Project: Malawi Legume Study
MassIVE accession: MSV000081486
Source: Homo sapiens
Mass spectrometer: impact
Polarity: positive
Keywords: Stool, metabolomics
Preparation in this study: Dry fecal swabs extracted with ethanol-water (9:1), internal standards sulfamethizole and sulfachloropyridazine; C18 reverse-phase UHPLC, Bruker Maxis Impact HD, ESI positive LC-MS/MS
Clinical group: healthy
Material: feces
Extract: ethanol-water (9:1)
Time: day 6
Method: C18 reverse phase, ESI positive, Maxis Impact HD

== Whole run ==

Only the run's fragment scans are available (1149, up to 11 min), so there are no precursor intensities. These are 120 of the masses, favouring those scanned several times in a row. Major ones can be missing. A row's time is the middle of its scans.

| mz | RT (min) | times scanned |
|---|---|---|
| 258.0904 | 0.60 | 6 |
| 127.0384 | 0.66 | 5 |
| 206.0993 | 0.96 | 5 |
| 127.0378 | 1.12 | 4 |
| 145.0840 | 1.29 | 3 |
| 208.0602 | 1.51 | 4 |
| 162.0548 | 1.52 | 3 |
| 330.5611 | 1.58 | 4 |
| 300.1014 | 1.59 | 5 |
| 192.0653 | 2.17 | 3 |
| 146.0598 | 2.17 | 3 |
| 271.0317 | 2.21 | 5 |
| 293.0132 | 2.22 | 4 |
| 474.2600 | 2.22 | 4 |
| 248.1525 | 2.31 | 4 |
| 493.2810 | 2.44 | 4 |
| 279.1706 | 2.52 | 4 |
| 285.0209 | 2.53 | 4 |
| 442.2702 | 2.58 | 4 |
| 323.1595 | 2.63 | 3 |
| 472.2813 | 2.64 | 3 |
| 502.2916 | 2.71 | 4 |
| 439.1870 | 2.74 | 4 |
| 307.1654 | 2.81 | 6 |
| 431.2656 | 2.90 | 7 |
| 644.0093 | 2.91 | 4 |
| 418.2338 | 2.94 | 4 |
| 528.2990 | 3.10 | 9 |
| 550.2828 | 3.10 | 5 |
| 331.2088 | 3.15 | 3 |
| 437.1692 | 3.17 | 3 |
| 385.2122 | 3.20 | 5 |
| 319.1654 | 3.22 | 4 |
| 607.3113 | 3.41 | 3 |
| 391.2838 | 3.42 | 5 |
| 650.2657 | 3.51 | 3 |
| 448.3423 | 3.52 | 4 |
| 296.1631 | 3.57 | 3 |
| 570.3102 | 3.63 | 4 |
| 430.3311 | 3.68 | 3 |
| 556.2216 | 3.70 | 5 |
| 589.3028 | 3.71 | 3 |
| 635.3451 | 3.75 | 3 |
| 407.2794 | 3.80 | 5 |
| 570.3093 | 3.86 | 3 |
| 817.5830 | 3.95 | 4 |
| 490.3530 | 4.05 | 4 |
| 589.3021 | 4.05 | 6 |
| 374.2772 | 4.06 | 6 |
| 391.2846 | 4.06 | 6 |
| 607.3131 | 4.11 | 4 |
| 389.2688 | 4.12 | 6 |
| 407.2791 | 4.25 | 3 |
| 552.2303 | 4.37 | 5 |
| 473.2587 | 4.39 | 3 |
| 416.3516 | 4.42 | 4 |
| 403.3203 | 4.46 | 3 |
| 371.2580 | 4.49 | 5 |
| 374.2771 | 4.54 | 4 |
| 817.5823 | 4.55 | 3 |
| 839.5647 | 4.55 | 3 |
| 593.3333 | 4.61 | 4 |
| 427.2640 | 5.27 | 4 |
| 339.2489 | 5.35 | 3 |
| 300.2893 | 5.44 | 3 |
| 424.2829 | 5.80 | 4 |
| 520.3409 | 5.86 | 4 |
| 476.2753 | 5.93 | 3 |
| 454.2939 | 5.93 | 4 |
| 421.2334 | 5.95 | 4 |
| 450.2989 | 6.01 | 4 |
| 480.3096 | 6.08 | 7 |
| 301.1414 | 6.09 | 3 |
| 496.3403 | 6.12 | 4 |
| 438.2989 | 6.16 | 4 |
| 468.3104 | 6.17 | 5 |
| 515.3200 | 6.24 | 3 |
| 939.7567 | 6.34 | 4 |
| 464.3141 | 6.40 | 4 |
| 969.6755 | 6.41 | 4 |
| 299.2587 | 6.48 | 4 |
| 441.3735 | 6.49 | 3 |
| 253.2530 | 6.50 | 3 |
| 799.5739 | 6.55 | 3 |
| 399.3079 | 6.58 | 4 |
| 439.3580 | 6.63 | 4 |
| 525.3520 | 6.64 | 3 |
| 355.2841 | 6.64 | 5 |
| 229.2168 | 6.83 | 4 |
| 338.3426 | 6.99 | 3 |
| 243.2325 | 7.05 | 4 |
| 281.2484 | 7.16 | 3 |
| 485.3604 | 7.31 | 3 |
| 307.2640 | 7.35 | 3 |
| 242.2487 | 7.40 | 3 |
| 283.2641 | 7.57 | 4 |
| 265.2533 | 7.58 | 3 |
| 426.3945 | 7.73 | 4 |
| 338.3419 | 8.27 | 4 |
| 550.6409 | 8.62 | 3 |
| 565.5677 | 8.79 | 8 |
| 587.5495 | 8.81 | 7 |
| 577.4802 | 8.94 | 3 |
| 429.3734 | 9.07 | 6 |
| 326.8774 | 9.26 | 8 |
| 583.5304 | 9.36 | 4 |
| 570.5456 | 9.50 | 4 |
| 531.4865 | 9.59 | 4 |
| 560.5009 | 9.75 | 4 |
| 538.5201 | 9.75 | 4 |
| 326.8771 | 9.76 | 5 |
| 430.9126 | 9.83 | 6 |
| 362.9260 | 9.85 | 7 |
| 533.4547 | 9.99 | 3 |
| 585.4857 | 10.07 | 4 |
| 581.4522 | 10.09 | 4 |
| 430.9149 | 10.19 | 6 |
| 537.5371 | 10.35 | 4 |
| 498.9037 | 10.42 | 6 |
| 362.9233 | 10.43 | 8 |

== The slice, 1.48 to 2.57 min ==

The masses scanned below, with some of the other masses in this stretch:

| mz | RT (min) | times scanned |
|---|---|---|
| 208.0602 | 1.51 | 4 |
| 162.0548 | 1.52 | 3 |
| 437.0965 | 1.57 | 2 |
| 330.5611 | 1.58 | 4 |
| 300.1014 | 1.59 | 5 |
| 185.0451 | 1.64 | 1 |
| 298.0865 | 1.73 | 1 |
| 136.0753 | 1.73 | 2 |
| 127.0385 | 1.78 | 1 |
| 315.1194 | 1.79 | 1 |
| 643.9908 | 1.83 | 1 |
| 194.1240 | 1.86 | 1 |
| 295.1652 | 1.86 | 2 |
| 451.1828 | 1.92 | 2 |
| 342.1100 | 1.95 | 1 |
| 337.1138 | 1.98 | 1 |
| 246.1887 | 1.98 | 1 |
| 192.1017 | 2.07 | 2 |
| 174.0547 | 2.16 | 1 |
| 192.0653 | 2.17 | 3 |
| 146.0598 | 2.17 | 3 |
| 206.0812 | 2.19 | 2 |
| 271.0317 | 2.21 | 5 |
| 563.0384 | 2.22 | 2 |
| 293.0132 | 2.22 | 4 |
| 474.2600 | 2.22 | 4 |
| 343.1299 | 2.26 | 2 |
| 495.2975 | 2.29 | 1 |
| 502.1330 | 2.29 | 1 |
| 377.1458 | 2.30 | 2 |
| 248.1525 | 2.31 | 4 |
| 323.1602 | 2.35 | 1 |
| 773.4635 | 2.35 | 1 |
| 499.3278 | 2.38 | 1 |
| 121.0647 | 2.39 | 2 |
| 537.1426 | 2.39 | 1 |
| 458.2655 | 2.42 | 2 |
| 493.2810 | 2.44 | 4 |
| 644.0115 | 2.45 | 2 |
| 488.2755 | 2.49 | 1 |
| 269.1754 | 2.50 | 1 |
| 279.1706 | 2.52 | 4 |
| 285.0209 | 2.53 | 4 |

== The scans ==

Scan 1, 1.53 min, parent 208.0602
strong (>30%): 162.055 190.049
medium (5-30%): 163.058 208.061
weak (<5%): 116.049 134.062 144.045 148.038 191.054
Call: C10H10NO4+; most likely C10H9NO4 as [M+H]+. No structure assigned.
Possible structures for C10H9NO4 [M+H]+ (probability): 8% 2-(6-hydroxy-2-oxo-1,3-dihydroindol-3-yl)acetic acid, O=C(O)CC1C(=O)Nc2cc(O)ccc21 | 7% 2-(7-hydroxy-2-oxo-1,3-dihydroindol-3-yl)acetic acid, O=C(O)CC1C(=O)Nc2c(O)cccc21 | 5% 2-(5-hydroxy-2-oxo-1,3-dihydroindol-3-yl)acetic acid, O=C(O)CC1C(=O)Nc2ccc(O)cc21 (in silico) | 80% something else

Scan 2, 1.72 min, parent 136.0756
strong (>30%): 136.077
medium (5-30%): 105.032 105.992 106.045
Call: Tentative composition C8H10NO+.

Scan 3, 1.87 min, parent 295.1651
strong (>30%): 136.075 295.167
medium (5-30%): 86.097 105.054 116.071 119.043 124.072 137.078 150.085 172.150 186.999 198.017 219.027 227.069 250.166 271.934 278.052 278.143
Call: C15H23N2O4+; most likely C15H22N2O4 as [M+H]+. No structure assigned. Likely class: Carboxylic acids and derivatives.
Possible structures for C15H22N2O4 [M+H]+ (probability): 5% H-Tyr-Ile-OH, CCC(C)C(NC(=O)C(N)Cc1ccc(O)cc1)C(=O)O | 4% H-Tyr-Leu-OH, CC(C)CC(NC(=O)C(N)Cc1ccc(O)cc1)C(=O)O | 4% CCCCC(NC(=O)C(N)Cc1ccc(O)cc1)C(=O)O | 87% something else

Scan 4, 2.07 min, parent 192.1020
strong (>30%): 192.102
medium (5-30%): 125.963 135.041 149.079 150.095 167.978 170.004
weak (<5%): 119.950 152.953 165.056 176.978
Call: Tentative composition C11H14NO2+. A better scan would help confirm this.

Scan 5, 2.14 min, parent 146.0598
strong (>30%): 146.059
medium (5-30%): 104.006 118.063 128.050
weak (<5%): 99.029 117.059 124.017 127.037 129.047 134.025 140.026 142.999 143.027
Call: Neutral losses: H2O to 128.050. Composition C9H8NO+; not identified further. May be an in-source fragment.

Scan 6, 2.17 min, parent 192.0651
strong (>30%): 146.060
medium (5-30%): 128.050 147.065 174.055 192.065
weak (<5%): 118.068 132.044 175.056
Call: Neutral losses: H2O to 174.055, CH2O2 to 146.060. Likely (2-oxo-2,3-dihydro-1H-indol-3-yl)acetic acid, O=C(O)CC1C(O)=Nc2ccccc21 (C10H9NO3, [M+H]+). Likely class: Indoles and derivatives.
Possible structures for C10H9NO3 [M+H]+ (probability): 78% (2-oxo-2,3-dihydro-1H-indol-3-yl)acetic acid, O=C(O)CC1C(O)=Nc2ccccc21 | 3% 4-hydroxy-1,2-dihydroquinoline-2-carboxylic acid, O=C(O)C1C=C(O)c2ccccc2N1 | 19% something else

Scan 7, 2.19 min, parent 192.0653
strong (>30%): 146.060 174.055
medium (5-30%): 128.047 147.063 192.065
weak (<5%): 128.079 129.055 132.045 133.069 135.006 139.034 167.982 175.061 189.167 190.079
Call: Neutral losses: H2O to 174.055, CH2O2 to 146.060. Likely (2-oxo-2,3-dihydro-1H-indol-3-yl)acetic acid, O=C(O)CC1C(O)=Nc2ccccc21 (C10H9NO3, [M+H]+). Likely class: Indoles and derivatives.
Possible structures for C10H9NO3 [M+H]+ (probability): 78% (2-oxo-2,3-dihydro-1H-indol-3-yl)acetic acid, O=C(O)CC1C(O)=Nc2ccccc21 | 3% 4-hydroxy-1,2-dihydroquinoline-2-carboxylic acid, O=C(O)C1C=C(O)c2ccccc2N1 | 19% something else

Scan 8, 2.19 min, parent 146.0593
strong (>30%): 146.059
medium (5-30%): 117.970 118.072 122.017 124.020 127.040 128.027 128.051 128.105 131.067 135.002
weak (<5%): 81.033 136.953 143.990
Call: Tentative composition C9H8NO+. A better scan would help confirm this.

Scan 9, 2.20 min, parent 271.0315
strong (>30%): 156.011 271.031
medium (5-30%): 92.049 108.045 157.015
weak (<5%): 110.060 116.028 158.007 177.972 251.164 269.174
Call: sulfamethizole, C9H10N4O2S2, [M+H]+, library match (level 2). SMILES Cc1nnc(NS(=O)(=O)c2ccc(N)cc2)s1. Class: Benzenoids / Benzene and substituted derivatives.

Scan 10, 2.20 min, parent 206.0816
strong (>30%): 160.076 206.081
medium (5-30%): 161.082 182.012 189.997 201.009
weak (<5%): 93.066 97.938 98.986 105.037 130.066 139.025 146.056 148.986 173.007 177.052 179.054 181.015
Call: Neutral losses: CH2O2 to 160.076. C11H12NO3+; most likely C11H11NO3 as [M+H]+. No structure assigned.

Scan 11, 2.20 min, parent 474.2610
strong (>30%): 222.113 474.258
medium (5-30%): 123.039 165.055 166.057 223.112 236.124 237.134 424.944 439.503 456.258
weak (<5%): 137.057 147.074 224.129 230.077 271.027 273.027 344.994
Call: Tentatively Di-dihydrocaffeoyl spermidine, O=C(CCc1ccc(O)c(O)c1)NCCCCNCCCNC(=O)CCc1ccc(O)c(O)c1 or a related isomer (C25H35N3O6, [M+H]+).
Possible structures for C25H35N3O6 [M+H]+ (probability): 32% Di-dihydrocaffeoyl spermidine, O=C(CCc1ccc(O)c(O)c1)NCCCCNCCCNC(=O)CCc1ccc(O)c(O)c1 | 4% NCCCN(CCCCNC(=O)CCc1ccc(O)c(O)c1)C(=O)CCc1ccc(O)c(O)c1 | 3% NCCCCN(CCCNC(=O)CCc1ccc(O)c(O)c1)C(=O)CCc1ccc(O)c(O)c1 | 61% something else

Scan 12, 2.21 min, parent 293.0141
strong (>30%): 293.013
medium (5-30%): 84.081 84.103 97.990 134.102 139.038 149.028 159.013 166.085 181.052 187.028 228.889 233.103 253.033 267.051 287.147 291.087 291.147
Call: Elutes with scan 9, and the two masses fit one molecule, C9H10N4O2S2, as [M+H]+ there and [M+Na]+ here. That would make the ion C9H10N4NaO2S2+.

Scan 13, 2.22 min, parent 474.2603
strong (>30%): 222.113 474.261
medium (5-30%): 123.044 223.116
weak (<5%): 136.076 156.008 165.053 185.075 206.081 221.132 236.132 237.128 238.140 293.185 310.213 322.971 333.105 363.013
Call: Tentatively Di-dihydrocaffeoyl spermidine, O=C(CCc1ccc(O)c(O)c1)NCCCCNCCCNC(=O)CCc1ccc(O)c(O)c1 or a related isomer (C25H35N3O6, [M+H]+).
Possible structures for C25H35N3O6 [M+H]+ (probability): 42% Di-dihydrocaffeoyl spermidine, O=C(CCc1ccc(O)c(O)c1)NCCCCNCCCNC(=O)CCc1ccc(O)c(O)c1 | 12% NCCCCN(CCCNC(=O)CCc1ccc(O)c(O)c1)C(=O)CCc1ccc(O)c(O)c1 | 5% NCCCN(CCCCNC(=O)CCc1ccc(O)c(O)c1)C(=O)CCc1ccc(O)c(O)c1 | 41% something else

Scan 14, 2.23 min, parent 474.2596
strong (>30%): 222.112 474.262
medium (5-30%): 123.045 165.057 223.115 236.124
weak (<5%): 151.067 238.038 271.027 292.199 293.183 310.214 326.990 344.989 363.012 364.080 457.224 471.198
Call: Likely Di-dihydrocaffeoyl spermidine, O=C(CCc1ccc(O)c(O)c1)NCCCCNCCCNC(=O)CCc1ccc(O)c(O)c1 (C25H35N3O6, [M+H]+). Likely class: Phenols.
Possible structures for C25H35N3O6 [M+H]+ (probability): 77% Di-dihydrocaffeoyl spermidine, O=C(CCc1ccc(O)c(O)c1)NCCCCNCCCNC(=O)CCc1ccc(O)c(O)c1 | 6% NCCCCN(CCCNC(=O)CCc1ccc(O)c(O)c1)C(=O)CCc1ccc(O)c(O)c1 | 3% NCCCNCCCCN(C(=O)CCc1ccc(O)c(O)c1)C(=O)CCc1ccc(O)c(O)c1 | 3% NCCCN(CCCCNC(=O)CCc1ccc(O)c(O)c1)C(=O)CCc1ccc(O)c(O)c1 | 11% something else

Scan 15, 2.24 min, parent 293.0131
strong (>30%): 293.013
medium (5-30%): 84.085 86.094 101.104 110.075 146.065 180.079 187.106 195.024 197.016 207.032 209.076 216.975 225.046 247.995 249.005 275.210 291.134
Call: Appears at about the same time as scan 9, and the two masses fit one molecule, C9H10N4O2S2, as [M+H]+ there and [M+Na]+ here. So this ion is probably C9H10N4NaO2S2+.

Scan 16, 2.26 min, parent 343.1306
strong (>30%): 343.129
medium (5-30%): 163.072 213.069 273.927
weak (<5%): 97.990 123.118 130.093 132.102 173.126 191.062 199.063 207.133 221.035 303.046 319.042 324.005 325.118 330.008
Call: Tentative composition C18H19N2O5+. A better scan would help confirm this.

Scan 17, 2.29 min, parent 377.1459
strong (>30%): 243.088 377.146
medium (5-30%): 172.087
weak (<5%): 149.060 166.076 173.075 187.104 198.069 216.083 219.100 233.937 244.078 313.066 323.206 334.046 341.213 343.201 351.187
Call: Tentatively Riboflavin, Cc1cc2nc3c(=O)[nH]c(=O)nc-3n(CC(O)C(O)C(O)CO)c2cc1C (C17H20N4O6, [M+H]+). Likely class: Pteridines and derivatives.
Possible structures for C17H20N4O6 [M+H]+ (probability): 58% Riboflavin, Cc1cc2nc3c(=O)[nH]c(=O)nc-3n(CC(O)C(O)C(O)CO)c2cc1C | 13% Cc1ccc2c(nc3c(=O)[nH]c(=O)nc-3n2CC(O)C(O)C(O)CO)c1C | 4% Cc1ccc2nc3c(=O)[nH]c(=O)nc-3n(CC(O)C(O)C(O)CO)c2c1C | 25% something else

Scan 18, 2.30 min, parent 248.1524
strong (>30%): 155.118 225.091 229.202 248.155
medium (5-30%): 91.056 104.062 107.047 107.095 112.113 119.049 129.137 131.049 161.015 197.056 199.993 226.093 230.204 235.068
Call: By mass alone: 112.113 C7H14N+.

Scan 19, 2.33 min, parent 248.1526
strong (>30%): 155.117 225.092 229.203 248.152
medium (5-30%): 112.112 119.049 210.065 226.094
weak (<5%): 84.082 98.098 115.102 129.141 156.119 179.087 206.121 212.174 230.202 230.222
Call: By mass alone: 112.112 C7H14N+, 98.098 C6H12N+, 84.082 C5H10N+.

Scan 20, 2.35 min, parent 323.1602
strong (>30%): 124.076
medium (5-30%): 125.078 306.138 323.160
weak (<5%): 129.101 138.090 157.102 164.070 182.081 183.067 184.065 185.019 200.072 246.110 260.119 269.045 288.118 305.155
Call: C16H23N2O5+; most likely C16H22N2O5 as [M+H]+. No structure assigned. A better scan would help confirm this.

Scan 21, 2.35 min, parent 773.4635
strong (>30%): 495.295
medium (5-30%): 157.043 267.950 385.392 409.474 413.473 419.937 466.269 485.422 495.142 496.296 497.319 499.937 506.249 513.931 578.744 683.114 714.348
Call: Not annotated.

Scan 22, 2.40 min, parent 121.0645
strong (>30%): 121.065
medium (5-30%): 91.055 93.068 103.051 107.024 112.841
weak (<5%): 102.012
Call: Neutral losses: CH2O to 91.055. Composition C8H9O+; not identified further.

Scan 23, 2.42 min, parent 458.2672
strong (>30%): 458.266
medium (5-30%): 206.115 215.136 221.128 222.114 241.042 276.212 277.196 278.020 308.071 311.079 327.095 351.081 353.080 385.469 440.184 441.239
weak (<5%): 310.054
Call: Neutral losses: NH3 to 441.239. Tentative composition C25H36N3O5+. A better scan would help confirm this.

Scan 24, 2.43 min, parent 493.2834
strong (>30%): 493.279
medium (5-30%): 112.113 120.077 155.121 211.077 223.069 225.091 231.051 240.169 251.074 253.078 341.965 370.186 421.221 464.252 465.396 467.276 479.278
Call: Tentatively O=C1C2c3cc(ccc3OC2c2ccc(O)cc2)C2CC(O)=NCCCN1CCCCNCCCN2 or a related isomer (C28H36N4O4, [M+H]+). A better scan would help confirm this.
Possible structures for C28H36N4O4 [M+H]+ (probability): 34% O=C1C2c3cc(ccc3OC2c2ccc(O)cc2)C2CC(O)=NCCCN1CCCCNCCCN2 | 10% O=C1CC2NCCCNCCCCN(CCCN1)C(=O)C1c3c(cccc32)OC1c1ccc(O)cc1 | 5% O=C1CC2NCCCNCCCCN(CCCN1)C(=O)C=Cc1ccc(O)c(c1)Oc1ccc2cc1 | 51% something else

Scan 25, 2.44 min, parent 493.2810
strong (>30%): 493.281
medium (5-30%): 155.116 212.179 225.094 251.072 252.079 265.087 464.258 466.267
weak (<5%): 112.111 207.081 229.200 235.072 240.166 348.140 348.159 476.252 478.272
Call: Neutral losses: NH3 to 476.252, HCN to 466.267. Tentatively O=C1C2c3cc(ccc3OC2c2ccc(O)cc2)C2CC(O)=NCCCN1CCCCNCCCN2 or a related isomer (C28H36N4O4, [M+H]+). A better scan would help confirm this.
Possible structures for C28H36N4O4 [M+H]+ (probability): 38% O=C1C2c3cc(ccc3OC2c2ccc(O)cc2)C2CC(O)=NCCCN1CCCCNCCCN2 | 11% O=C1CC2NCCCNCCCCN(CCCN1)C(=O)C1c3c(cccc32)OC1c1ccc(O)cc1 | 5% O=C1CC2NCCCNCCCCN(CCCN1)C(=O)C=Cc1ccc(O)c(c1)Oc1ccc2cc1 | 46% something else

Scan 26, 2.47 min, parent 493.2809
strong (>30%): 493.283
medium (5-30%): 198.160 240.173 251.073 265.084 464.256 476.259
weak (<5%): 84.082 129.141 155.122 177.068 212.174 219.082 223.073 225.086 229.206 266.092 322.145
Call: Tentatively O=C1C2c3cc(ccc3OC2c2ccc(O)cc2)C2CC(O)=NCCCN1CCCCNCCCN2 or a related isomer (C28H36N4O4, [M+H]+). A better scan would help confirm this.
Possible structures for C28H36N4O4 [M+H]+ (probability): 38% O=C1C2c3cc(ccc3OC2c2ccc(O)cc2)C2CC(O)=NCCCN1CCCCNCCCN2 | 11% O=C1CC2NCCCNCCCCN(CCCN1)C(=O)C1c3c(cccc32)OC1c1ccc(O)cc1 | 5% O=C1CC2NCCCNCCCCN(CCCN1)C(=O)C=Cc1ccc(O)c(c1)Oc1ccc2cc1 | 46% something else

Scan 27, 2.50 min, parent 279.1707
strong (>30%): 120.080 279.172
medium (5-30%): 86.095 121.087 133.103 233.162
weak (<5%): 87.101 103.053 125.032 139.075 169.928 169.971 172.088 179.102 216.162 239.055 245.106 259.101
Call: C15H23N2O3+; most likely C15H22N2O3 as [M+H]+. No structure assigned. Likely class: Carboxylic acids and derivatives. A better scan would help confirm this.

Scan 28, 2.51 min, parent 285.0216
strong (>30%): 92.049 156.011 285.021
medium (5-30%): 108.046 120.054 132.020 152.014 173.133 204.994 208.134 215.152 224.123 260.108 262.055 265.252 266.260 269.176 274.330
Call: Tentatively Sulfachloropyridazine, Nc1ccc(S(=O)(=O)Nc2ccc(Cl)nn2)cc1 (C10H9ClN4O2S, [M+H]+). Likely class: Benzene and substituted derivatives.
Possible structures for C10H9ClN4O2S [M+H]+ (probability): 58% Sulfachloropyridazine, Nc1ccc(S(=O)(=O)Nc2ccc(Cl)nn2)cc1 | 28% Sulfaclozine, Nc1ccc(S(=O)(=O)Nc2cncc(Cl)n2)cc1 | 4% sulfachlorpyrazine, Nc1ccc(S(=O)(=O)Nc2cnc(Cl)cn2)cc1 | 10% something else

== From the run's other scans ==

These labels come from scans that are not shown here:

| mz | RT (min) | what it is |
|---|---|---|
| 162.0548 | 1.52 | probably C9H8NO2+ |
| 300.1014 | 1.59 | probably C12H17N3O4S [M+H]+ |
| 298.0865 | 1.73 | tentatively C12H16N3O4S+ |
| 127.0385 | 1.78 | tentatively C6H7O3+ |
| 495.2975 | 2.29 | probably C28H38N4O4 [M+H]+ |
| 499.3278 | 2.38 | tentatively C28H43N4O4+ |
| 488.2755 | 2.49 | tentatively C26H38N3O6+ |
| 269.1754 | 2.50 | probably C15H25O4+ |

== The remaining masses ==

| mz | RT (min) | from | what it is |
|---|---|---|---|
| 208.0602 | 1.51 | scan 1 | probably C10H9NO4 [M+H]+ |
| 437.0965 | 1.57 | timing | probably [2M+Na]+ of the molecule that gives 208.0602 (C10H9NO4) |
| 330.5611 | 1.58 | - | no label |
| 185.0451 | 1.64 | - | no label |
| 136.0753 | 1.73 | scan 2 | tentatively C8H10NO+ |
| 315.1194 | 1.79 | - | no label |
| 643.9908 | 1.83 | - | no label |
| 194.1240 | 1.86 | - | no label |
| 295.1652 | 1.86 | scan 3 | probably C15H22N2O4 [M+H]+ |
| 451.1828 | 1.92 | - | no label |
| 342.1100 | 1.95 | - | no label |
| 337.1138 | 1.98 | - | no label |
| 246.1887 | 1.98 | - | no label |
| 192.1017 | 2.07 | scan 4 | tentatively C11H14NO2+ |
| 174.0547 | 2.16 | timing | probably [M+H-H2O]+ of the molecule that gives 192.0653 (likely (2-oxo-2,3-dihydro-1H-indol-3-yl)acetic acid) |
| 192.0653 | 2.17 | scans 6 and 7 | likely (2-oxo-2,3-dihydro-1H-indol-3-yl)acetic acid, C10H9NO3 [M+H]+ |
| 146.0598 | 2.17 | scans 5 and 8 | probably C9H8NO+ |
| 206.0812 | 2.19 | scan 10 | probably C11H11NO3 [M+H]+ |
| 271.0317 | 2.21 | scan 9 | putatively sulfamethizole, C9H10N4O2S2 [M+H]+, often an added standard |
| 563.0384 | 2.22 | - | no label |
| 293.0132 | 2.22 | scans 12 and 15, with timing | probably [M+Na]+ of the molecule that gives 271.0317 (putatively sulfamethizole), often an added standard |
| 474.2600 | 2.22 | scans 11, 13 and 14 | likely Di-dihydrocaffeoyl spermidine, C25H35N3O6 [M+H]+ |
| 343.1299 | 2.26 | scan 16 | tentatively C18H19N2O5+ |
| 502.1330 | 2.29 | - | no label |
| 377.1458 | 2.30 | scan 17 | tentatively Riboflavin, C17H20N4O6 [M+H]+ |
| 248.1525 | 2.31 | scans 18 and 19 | no label |
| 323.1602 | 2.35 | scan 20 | probably C16H22N2O5 [M+H]+ |
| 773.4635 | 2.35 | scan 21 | no label |
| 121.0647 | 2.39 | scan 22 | probably C8H9O+ |
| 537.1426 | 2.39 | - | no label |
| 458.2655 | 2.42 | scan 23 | tentatively C25H36N3O5+ |
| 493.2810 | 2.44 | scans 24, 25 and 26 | tentatively O=C1C2c3cc(ccc3OC2c2ccc(O)cc2)C2CC(O)=NCCCN1CCCCNCCCN2 or an isomer, C28H36N4O4 [M+H]+ |
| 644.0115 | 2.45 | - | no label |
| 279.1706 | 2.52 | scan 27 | probably C15H22N2O3 [M+H]+ |
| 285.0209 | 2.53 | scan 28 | tentatively Sulfachloropyridazine, C10H9ClN4O2S [M+H]+, often an added standard |

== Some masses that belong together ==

- At 1.51 min, 2 masses probably come from one molecule, C10H9NO4: 208.0602 [M+H]+ and 437.0965 [2M+Na]+.
- At 2.17 min, 2 masses probably come from one molecule, likely (2-oxo-2,3-dihydro-1H-indol-3-yl)acetic acid (C10H9NO3): 192.0653 [M+H]+ and 174.0547 [M+H-H2O]+.
- At 2.21 min, 2 masses probably come from one molecule, putatively sulfamethizole (C9H10N4O2S2), often an added standard: 271.0317 [M+H]+ and 293.0132 [M+Na]+.